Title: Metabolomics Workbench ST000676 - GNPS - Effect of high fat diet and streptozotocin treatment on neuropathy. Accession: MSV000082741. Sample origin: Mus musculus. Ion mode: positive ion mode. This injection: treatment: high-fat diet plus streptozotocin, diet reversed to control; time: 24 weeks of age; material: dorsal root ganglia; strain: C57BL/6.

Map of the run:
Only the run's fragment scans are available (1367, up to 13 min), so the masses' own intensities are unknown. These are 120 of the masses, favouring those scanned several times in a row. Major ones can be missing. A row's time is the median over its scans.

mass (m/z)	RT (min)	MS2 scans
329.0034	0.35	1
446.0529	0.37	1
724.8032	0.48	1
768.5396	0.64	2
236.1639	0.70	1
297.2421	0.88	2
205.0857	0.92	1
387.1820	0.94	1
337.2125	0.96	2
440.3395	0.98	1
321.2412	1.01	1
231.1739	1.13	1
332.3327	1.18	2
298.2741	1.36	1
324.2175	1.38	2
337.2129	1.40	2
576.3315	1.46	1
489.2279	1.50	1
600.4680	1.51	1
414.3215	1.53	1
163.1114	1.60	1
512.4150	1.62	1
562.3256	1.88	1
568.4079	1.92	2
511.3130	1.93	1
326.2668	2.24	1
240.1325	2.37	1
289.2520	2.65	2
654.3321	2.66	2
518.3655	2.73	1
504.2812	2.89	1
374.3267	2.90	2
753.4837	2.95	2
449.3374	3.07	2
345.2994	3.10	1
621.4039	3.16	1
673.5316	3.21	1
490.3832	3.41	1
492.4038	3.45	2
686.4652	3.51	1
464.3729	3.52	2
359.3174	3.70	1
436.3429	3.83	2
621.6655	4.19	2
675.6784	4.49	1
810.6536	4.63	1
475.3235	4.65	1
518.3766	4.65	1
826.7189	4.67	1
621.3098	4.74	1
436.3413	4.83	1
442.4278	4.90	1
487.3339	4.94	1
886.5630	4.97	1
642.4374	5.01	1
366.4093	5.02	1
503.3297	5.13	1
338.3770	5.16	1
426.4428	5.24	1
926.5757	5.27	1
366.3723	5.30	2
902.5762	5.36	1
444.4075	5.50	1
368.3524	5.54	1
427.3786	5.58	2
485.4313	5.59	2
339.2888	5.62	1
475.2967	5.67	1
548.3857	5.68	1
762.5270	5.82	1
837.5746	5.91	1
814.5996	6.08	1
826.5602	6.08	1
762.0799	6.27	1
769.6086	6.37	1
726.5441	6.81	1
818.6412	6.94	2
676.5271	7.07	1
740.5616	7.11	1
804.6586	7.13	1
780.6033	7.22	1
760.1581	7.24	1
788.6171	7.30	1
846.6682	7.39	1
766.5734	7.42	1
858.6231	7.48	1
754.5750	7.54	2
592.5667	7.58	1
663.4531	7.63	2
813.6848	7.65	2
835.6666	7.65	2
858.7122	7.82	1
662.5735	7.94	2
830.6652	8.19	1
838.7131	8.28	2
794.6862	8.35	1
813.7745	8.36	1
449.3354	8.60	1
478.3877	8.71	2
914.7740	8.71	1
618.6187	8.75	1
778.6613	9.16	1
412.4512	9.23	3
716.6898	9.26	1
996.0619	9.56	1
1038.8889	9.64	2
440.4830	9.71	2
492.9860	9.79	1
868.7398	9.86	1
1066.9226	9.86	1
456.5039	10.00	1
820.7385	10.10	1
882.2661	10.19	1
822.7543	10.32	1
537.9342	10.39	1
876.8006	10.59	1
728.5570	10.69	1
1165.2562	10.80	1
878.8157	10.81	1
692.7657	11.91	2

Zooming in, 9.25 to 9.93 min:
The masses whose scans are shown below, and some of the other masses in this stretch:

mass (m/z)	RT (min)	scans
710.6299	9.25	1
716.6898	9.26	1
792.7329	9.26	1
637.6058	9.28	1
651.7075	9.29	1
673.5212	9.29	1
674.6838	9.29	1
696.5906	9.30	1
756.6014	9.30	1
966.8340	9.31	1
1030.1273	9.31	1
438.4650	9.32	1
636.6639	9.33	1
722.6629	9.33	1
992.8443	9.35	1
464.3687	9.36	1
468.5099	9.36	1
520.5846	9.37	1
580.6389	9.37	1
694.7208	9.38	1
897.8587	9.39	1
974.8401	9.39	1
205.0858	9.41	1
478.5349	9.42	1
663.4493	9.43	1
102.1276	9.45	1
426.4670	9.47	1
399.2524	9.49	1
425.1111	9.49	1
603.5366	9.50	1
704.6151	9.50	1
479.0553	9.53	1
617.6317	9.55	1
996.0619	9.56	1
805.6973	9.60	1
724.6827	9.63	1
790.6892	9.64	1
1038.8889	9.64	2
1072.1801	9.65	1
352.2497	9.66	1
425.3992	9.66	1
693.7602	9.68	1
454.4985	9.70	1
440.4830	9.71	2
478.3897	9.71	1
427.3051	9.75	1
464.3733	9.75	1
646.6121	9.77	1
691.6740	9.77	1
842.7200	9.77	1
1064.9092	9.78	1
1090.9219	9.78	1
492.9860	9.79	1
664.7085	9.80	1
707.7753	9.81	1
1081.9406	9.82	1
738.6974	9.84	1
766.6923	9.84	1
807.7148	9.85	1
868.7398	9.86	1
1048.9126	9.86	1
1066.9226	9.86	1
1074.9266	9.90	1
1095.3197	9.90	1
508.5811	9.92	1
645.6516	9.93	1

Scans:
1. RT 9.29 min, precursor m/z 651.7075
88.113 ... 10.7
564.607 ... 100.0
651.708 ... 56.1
Likely inorganic or metal-containing ion. A better scan would help confirm this.

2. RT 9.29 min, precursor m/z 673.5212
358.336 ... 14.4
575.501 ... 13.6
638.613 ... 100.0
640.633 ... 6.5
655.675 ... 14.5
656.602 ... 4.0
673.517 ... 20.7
Likely inorganic or metal-containing ion. A better scan would help confirm this.

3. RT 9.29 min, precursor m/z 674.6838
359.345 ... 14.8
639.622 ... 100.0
Likely inorganic or metal-containing ion.

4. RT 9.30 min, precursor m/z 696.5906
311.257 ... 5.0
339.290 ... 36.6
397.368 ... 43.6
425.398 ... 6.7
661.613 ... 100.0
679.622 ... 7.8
Best ion formula, uncertain: C45H78NO4+. A better scan would help confirm this.

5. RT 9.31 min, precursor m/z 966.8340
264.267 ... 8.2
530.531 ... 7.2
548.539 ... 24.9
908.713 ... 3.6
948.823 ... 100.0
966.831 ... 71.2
Ion C58H112NO9+, likely [M+H]+ of C58H111NO9; structure open.
Ranked candidates for C58H111NO9 [M+H]+:
CCCCCCCCCCCCCC=CC(O)C(COC1OC(CO)C(O)C(O)C1OC(=O)CCCCCCCCCCCCCCC)NC(=O)CCCCCCCCCCCCCCCCC (in silico), p=17%
CCCCCCCCCCCCCC=CC(O)C(COC1OC(COC(=O)CCCCCCCCCCCCCCC)C(O)C(O)C1O)NC(=O)CCCCCCCCCCCCCCCCC (in silico), p=3%
other, p=80%
Annotated peaks:
264.267 C18H34N+
548.539 C36H70NO2+
948.823 C58H110NO8+
966.831 C58H112NO9+ precursor

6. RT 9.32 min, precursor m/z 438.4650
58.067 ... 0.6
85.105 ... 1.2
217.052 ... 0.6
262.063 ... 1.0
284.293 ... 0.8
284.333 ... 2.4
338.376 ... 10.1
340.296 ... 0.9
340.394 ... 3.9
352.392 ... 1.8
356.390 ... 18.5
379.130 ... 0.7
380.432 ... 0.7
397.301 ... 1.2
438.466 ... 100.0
Tentative formulas, best first: C29H60NO+, score 0.68. Top candidate: [M+H]+ of C29H59NO. Under C29H60NO+: assigned ions: 356.390 C23H50NO+, 352.392 C24H50N+, 340.394 C23H50N+, 338.376 C23H48N+, 284.293 C18H38NO+.

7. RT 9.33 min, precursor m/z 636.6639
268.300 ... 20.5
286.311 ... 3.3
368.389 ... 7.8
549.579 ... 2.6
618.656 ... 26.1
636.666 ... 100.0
[M+H]+ of C42H85NO2; a weak lead is N-[(2S,3R)-3-hydroxyoctadecan-2-yl]tetracosanamide, CCCCCCCCCCCCCCCCCCCCCCCC(=O)NC(C)C(O)CCCCCCCCCCCCCCC or something close to it.
Annotated peaks:
268.300 C18H38N+
286.311 C18H40NO+
368.389 C24H50NO+
618.656 C42H84NO+
636.666 C42H86NO2+ precursor

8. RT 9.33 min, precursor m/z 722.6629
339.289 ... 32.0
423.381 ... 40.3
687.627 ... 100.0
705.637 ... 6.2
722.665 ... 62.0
Level 3: DG 18:1_24:1 | C45H84O5 | [M+NH4]+.
Annotated peaks:
339.289 C21H39O3+
423.381 C27H51O3+
687.627 C45H83O4+
705.637 C45H85O5+
722.665 C45H88NO5+ precursor

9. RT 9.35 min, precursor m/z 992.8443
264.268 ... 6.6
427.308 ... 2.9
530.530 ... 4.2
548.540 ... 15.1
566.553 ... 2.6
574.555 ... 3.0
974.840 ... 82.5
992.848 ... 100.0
Ion C60H114NO9+, likely [M+H]+ of C60H113NO9; structure open. Class: Sphingolipids.
Ranked candidates for C60H113NO9 [M+H]+:
CCCCCCCCC=CCCCCCCCC(=O)OCC1OC(OCC(NC(=O)CCCCCCCCCCCCCCCCC)C(O)C=CCCCCCCCCCCCCC)C(O)C(O)C1O (in silico), p=9%
CCCCCCC=CCCCCCCCCCC(=O)OC1C(OCC(NC(=O)CCCCCCCCCCCCCCCCC)C(O)C=CCCCCCCCCCCCCC)OC(CO)C(O)C1O (in silico), p=6%
other, p=85%
Annotated peaks:
264.268 C18H34N+
548.540 C36H70NO2+
974.840 C60H112NO8+
992.848 C60H114NO9+ precursor

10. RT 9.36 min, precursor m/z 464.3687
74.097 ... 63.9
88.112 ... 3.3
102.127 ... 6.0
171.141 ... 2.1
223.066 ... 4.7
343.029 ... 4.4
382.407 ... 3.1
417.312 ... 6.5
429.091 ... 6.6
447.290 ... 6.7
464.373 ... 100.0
Fragments with one fitting formula: 102.127 C6H16N+, 88.112 C5H14N+, 74.097 C4H12N+.

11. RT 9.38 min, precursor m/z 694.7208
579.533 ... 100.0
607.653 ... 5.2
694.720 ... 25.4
Likely inorganic or metal-containing ion.

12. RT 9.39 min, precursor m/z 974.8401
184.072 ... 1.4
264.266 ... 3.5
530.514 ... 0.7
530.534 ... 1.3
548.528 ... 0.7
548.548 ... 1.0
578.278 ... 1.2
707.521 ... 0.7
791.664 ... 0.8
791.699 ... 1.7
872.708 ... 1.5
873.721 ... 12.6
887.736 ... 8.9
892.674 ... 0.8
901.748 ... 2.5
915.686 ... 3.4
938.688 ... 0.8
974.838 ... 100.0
Tentatively the lipid HexCer 54:3;O3 (C60H113NO9, [M+H-H2O]+). This ion alone may not settle the call.
Annotated peaks:
873.721 C54H97O8+
887.736 C55H99O8+
901.748 C56H101O8+
974.838 C60H112NO8+ precursor

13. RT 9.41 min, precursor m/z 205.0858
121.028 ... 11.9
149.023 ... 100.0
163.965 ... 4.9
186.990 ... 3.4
[M+H-H2O]+ of C12H14O4; probably Monobutyl phthalate, CCCCOC(=O)c1ccccc1C(=O)O or a near isomer.
Ranked candidates for C12H14O4 [M+H-H2O]+:
Monobutyl phthalate, CCCCOC(=O)c1ccccc1C(=O)O, p=39%
other, p=61%
Annotated peaks:
121.028 C7H5O2+
149.023 C8H5O3+

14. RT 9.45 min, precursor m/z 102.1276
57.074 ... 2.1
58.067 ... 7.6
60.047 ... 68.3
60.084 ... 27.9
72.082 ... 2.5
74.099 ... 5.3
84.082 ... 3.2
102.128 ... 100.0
Best ion formula, uncertain: C6H16N+.

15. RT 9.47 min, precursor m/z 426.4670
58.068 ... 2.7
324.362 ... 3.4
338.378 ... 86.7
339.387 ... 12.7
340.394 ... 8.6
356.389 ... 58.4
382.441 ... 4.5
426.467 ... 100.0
The ion is C28H60NO+. Class: Organonitrogen compounds.
Annotated peaks:
338.378 C23H48N+
340.394 C23H50N+
356.389 C23H50NO+
382.441 C26H56N+
426.467 C28H60NO+ precursor

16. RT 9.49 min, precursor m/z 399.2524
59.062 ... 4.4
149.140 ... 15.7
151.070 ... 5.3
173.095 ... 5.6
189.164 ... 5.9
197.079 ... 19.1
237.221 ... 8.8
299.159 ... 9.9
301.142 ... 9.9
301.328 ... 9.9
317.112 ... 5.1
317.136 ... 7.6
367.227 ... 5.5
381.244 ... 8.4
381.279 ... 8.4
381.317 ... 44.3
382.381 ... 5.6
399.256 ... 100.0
Neutral losses: H2O to 381.244, CH4O to 367.227. Fragments with one fitting formula: 149.140 C5H17N4O+.

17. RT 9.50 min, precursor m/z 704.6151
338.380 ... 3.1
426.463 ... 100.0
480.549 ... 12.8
Tentative formulas, best first: C44H82NO5+, score 0.39.

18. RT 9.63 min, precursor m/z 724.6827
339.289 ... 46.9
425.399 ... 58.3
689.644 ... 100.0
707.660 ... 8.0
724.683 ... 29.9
Lipid: DG 18:1_24:0 (C45H86O5, [M+NH4]+).
Annotated peaks:
339.289 C21H39O3+
425.399 C27H53O3+
689.644 C45H85O4+
724.683 C45H90NO5+ precursor

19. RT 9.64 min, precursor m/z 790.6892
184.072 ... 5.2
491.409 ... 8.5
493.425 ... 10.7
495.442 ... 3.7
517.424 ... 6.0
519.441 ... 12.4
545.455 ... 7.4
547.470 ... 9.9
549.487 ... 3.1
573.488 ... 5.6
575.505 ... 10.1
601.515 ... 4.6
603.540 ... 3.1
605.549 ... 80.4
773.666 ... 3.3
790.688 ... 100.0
Ion C49H92NO6+, likely [M+NH4]+ of C49H88O6; structure open. Class: Glycerolipids.
Annotated peaks:
491.409 C31H55O4+
493.425 C31H57O4+
495.442 C31H59O4+
517.424 C33H57O4+
519.441 C33H59O4+
545.455 C35H61O4+
547.470 C35H63O4+
573.488 C37H65O4+
575.505 C37H67O4+
601.515 C39H69O4+
605.549 C39H73O4+
773.666 C49H89O6+
790.688 C49H92NO6+ precursor

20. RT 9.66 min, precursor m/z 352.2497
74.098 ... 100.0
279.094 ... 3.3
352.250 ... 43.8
The ion is C20H34NO4+. A better scan would help confirm this.

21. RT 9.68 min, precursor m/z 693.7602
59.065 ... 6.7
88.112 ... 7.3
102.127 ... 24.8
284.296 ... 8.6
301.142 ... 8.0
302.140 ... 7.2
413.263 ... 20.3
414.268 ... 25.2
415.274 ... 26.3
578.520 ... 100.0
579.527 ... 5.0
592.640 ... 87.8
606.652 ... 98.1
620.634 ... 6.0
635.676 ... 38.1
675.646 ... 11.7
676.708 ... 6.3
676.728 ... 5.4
Likely inorganic or metal-containing ion. A better scan would help confirm this.

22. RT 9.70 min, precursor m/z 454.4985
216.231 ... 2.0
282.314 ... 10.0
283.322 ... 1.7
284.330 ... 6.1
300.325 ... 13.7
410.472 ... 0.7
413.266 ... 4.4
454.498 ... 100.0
Ion C30H64NO+, likely [M]+ of C30H64NO; structure open.
Annotated peaks:
216.231 C13H30NO+
282.314 C19H40N+
284.330 C19H42N+
300.325 C19H42NO+
410.472 C28H60N+
454.498 C30H64NO+ precursor

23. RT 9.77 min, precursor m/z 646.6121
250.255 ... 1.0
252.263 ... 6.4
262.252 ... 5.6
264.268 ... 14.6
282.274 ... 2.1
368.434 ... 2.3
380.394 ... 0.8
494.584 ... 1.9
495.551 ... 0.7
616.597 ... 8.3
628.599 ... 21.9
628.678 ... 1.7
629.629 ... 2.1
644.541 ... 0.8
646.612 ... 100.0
Ion C42H80NO3+, likely [M+H]+ of C42H79NO3; structure open. Class: Sphingolipids. A better scan would help confirm this.
Annotated peaks:
262.252 C18H32N+
264.268 C18H34N+
616.597 C41H78NO2+
628.599 C42H78NO2+
646.612 C42H80NO3+ precursor

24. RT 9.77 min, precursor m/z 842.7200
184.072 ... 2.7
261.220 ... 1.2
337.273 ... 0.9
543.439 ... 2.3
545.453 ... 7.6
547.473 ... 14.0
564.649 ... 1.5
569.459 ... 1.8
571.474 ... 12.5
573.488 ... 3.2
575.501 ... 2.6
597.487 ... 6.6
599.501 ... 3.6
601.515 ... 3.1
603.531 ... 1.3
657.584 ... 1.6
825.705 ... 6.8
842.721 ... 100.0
triacylglycerol; TG 50:5; C53H92O6; [M+NH4]+. Sum composition; the individual chains are not resolved.
Annotated peaks:
261.220 C18H29O+
337.273 C21H37O3+
543.439 C35H59O4+
545.453 C35H61O4+
547.473 C35H63O4+
569.459 C37H61O4+
571.474 C37H63O4+
573.488 C37H65O4+
575.501 C37H67O4+
597.487 C39H65O4+
599.501 C39H67O4+
601.515 C39H69O4+
603.531 C39H71O4+
657.584 C43H77O4+
842.721 C53H96NO6+ precursor

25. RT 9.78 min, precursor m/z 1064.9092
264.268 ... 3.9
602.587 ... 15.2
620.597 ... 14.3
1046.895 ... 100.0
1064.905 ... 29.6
Ion C64H122NO10+, likely [M+H]+ of C64H121NO10; structure open. Class: Sphingolipids.
Ranked candidates for C64H121NO10 [M+H]+:
CCCCCCC=CCCCCCCCCCC(=O)OC1C(OCC(NC(=O)C(O)CCCCCCCCCCCCCCCCCCCC)C(O)C=CCCCCCCCCCCCCC)OC(CO)C(O)C1O, p=29%
other, p=71%
Annotated peaks:
602.587 C40H76NO2+
620.597 C40H78NO3+
1046.895 C64H120NO9+
1064.905 C64H122NO10+ precursor

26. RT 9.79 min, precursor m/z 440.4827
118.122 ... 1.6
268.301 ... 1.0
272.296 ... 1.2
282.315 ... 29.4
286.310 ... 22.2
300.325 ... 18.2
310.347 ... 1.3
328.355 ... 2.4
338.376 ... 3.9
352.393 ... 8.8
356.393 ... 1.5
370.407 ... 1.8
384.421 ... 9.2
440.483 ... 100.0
The ion is C29H62NO+.
Annotated peaks:
118.122 C6H16NO+
272.296 C17H38NO+
282.315 C19H40N+
286.310 C18H40NO+
300.325 C19H42NO+
310.347 C21H44N+
328.355 C21H46NO+
338.376 C23H48N+
352.393 C24H50N+
384.421 C25H54NO+
440.483 C29H62NO+ precursor

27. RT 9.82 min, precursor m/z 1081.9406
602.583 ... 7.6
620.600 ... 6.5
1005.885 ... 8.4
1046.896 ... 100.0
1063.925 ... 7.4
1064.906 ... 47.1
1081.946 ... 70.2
Appears at about the same time as scan 25, and together they fit one molecule, C64H121NO10, as [M+H]+ there and [M+NH4]+ here. From this scan alone: Neutral losses: NH3 to 1064.906, H2O + NH3 to 1046.896.

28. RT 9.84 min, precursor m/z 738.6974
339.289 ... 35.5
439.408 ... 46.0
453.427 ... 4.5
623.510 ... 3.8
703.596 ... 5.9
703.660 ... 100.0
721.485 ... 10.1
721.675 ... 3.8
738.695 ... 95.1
Ion C46H92NO5+, likely [M+NH4]+ of C46H88O5; structure open. Class: Glycerolipids.
Annotated peaks:
339.289 C21H39O3+
453.427 C29H57O3+
703.660 C46H87O4+
738.695 C46H92NO5+ precursor

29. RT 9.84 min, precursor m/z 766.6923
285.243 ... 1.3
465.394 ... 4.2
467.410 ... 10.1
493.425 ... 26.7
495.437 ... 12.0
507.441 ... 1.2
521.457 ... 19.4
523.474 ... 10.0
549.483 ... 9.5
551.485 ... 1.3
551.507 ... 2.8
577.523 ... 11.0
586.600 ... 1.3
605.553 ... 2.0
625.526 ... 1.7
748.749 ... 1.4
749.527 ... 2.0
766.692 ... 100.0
Lipid: TG 44:1 (C47H88O6, [M+NH4]+).
Annotated peaks:
285.243 C17H33O3+
465.394 C29H53O4+
467.410 C29H55O4+
493.425 C31H57O4+
495.437 C31H59O4+
507.441 C32H59O4+
521.457 C33H61O4+
523.474 C33H63O4+
549.483 C35H65O4+
551.507 C35H67O4+
577.523 C37H69O4+
605.553 C39H73O4+
766.692 C47H92NO6+ precursor

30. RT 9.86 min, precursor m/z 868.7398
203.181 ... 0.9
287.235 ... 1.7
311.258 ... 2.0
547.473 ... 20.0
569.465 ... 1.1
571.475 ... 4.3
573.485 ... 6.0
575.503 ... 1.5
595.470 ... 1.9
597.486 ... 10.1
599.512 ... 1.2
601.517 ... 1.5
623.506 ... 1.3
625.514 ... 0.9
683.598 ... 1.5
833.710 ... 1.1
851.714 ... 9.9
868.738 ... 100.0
Lipid: TG 52:6 (C55H94O6, [M+NH4]+). Only the total of carbons and double bonds is known.
Annotated peaks:
287.235 C20H31O+
311.258 C19H35O3+
547.473 C35H63O4+
571.475 C37H63O4+
573.485 C37H65O4+
575.503 C37H67O4+
595.470 C39H63O4+
597.486 C39H65O4+
601.517 C39H69O4+
623.506 C41H67O4+
625.514 C41H69O4+
683.598 C45H79O4+
851.714 C55H95O6+
868.738 C55H98NO6+ precursor

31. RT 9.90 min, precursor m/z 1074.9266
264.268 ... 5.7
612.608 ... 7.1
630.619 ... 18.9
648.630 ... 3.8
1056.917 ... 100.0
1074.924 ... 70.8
Ion C66H124NO9+, likely [M+H]+ of C66H123NO9; structure open. Class: Sphingolipids.
Ranked candidates for C66H123NO9 [M+H]+:
CCCCCCC=CCCCCCCCCCC(=O)OC1C(OCC(NC(=O)CCCCCCCCCCCCCC=CCCCCCCCC)C(O)C=CCCCCCCCCCCCCC)OC(CO)C(O)C1O (in silico), p=17%
other, p=83%
Annotated peaks:
264.268 C18H34N+
612.608 C42H78NO+
630.619 C42H80NO2+
1056.917 C66H122NO8+
1074.924 C66H124NO9+ precursor

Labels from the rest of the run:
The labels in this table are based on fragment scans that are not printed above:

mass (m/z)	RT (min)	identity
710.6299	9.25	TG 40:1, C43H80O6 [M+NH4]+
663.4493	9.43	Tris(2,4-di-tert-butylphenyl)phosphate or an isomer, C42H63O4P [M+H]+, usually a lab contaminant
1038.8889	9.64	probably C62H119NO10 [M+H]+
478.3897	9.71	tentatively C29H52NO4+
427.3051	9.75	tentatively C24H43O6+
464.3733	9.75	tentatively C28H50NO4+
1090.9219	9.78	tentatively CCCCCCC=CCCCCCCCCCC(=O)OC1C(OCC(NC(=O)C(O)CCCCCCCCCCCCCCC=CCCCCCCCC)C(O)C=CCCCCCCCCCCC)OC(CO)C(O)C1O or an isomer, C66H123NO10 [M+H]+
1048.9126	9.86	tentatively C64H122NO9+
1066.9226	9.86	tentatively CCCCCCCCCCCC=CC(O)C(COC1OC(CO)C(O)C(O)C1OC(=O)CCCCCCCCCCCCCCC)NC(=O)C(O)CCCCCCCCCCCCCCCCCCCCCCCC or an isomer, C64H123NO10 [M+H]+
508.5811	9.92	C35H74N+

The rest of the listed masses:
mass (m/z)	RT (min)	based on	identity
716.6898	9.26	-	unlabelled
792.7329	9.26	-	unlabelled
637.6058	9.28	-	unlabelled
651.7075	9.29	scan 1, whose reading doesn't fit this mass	unlabelled
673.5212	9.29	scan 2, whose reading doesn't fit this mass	unlabelled
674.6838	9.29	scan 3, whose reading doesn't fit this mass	unlabelled
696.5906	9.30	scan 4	tentatively C45H78NO4+
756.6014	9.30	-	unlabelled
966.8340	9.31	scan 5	probably C58H111NO9 [M+H]+
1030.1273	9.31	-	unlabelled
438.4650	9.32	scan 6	unlabelled
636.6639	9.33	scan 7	tentatively N-[(2S,3R)-3-hydroxyoctadecan-2-yl]tetracosanamide or an isomer, C42H85NO2 [M+H]+
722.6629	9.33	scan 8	DG 18:1_24:1, C45H84O5 [M+NH4]+
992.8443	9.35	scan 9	probably C60H113NO9 [M+H]+
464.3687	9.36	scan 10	unlabelled
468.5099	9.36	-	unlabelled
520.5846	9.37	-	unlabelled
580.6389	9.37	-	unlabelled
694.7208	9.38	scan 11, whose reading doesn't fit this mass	unlabelled
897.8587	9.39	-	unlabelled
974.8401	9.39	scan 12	tentatively HexCer 54:3;O3, C60H113NO9 [M+H-H2O]+
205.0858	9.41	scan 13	likely Monobutyl phthalate or an isomer, C12H14O4 [M+H-H2O]+, usually a lab contaminant
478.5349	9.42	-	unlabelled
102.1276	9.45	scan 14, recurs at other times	tentatively C6H16N+ (perhaps background, or a peak's tail)
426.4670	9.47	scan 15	C28H60NO+
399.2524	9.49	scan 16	unlabelled
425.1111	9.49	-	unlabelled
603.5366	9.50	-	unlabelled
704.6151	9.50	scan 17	unlabelled
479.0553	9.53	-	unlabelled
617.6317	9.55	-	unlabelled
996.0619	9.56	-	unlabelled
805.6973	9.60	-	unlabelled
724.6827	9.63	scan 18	DG 18:1_24:0, C45H86O5 [M+NH4]+
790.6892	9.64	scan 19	probably C49H88O6 [M+NH4]+
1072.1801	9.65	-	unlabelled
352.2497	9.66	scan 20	probably C20H34NO4+
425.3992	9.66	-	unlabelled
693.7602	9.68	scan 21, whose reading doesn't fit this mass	unlabelled
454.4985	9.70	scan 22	probably C30H64NO [M]+
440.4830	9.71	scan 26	C29H62NO+
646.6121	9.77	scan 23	probably C42H79NO3 [M+H]+
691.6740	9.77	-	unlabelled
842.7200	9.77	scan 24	TG 50:5, C53H92O6 [M+NH4]+
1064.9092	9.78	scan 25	probably C64H121NO10 [M+H]+
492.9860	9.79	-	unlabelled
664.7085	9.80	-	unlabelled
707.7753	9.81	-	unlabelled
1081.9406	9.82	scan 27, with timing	probably [M+NH4]+ of the molecule that gives 1064.9092 (C64H121NO10)
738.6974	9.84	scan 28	probably C46H88O5 [M+NH4]+
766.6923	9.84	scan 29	TG 44:1, C47H88O6 [M+NH4]+
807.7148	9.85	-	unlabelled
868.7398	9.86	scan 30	TG 52:6, C55H94O6 [M+NH4]+
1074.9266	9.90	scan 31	probably C66H123NO9 [M+H]+
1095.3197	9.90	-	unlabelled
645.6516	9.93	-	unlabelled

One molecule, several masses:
- At 9.78 min, 2 masses probably come from one molecule, C64H121NO10: 1064.9092 [M+H]+ and 1081.9406 [M+NH4]+.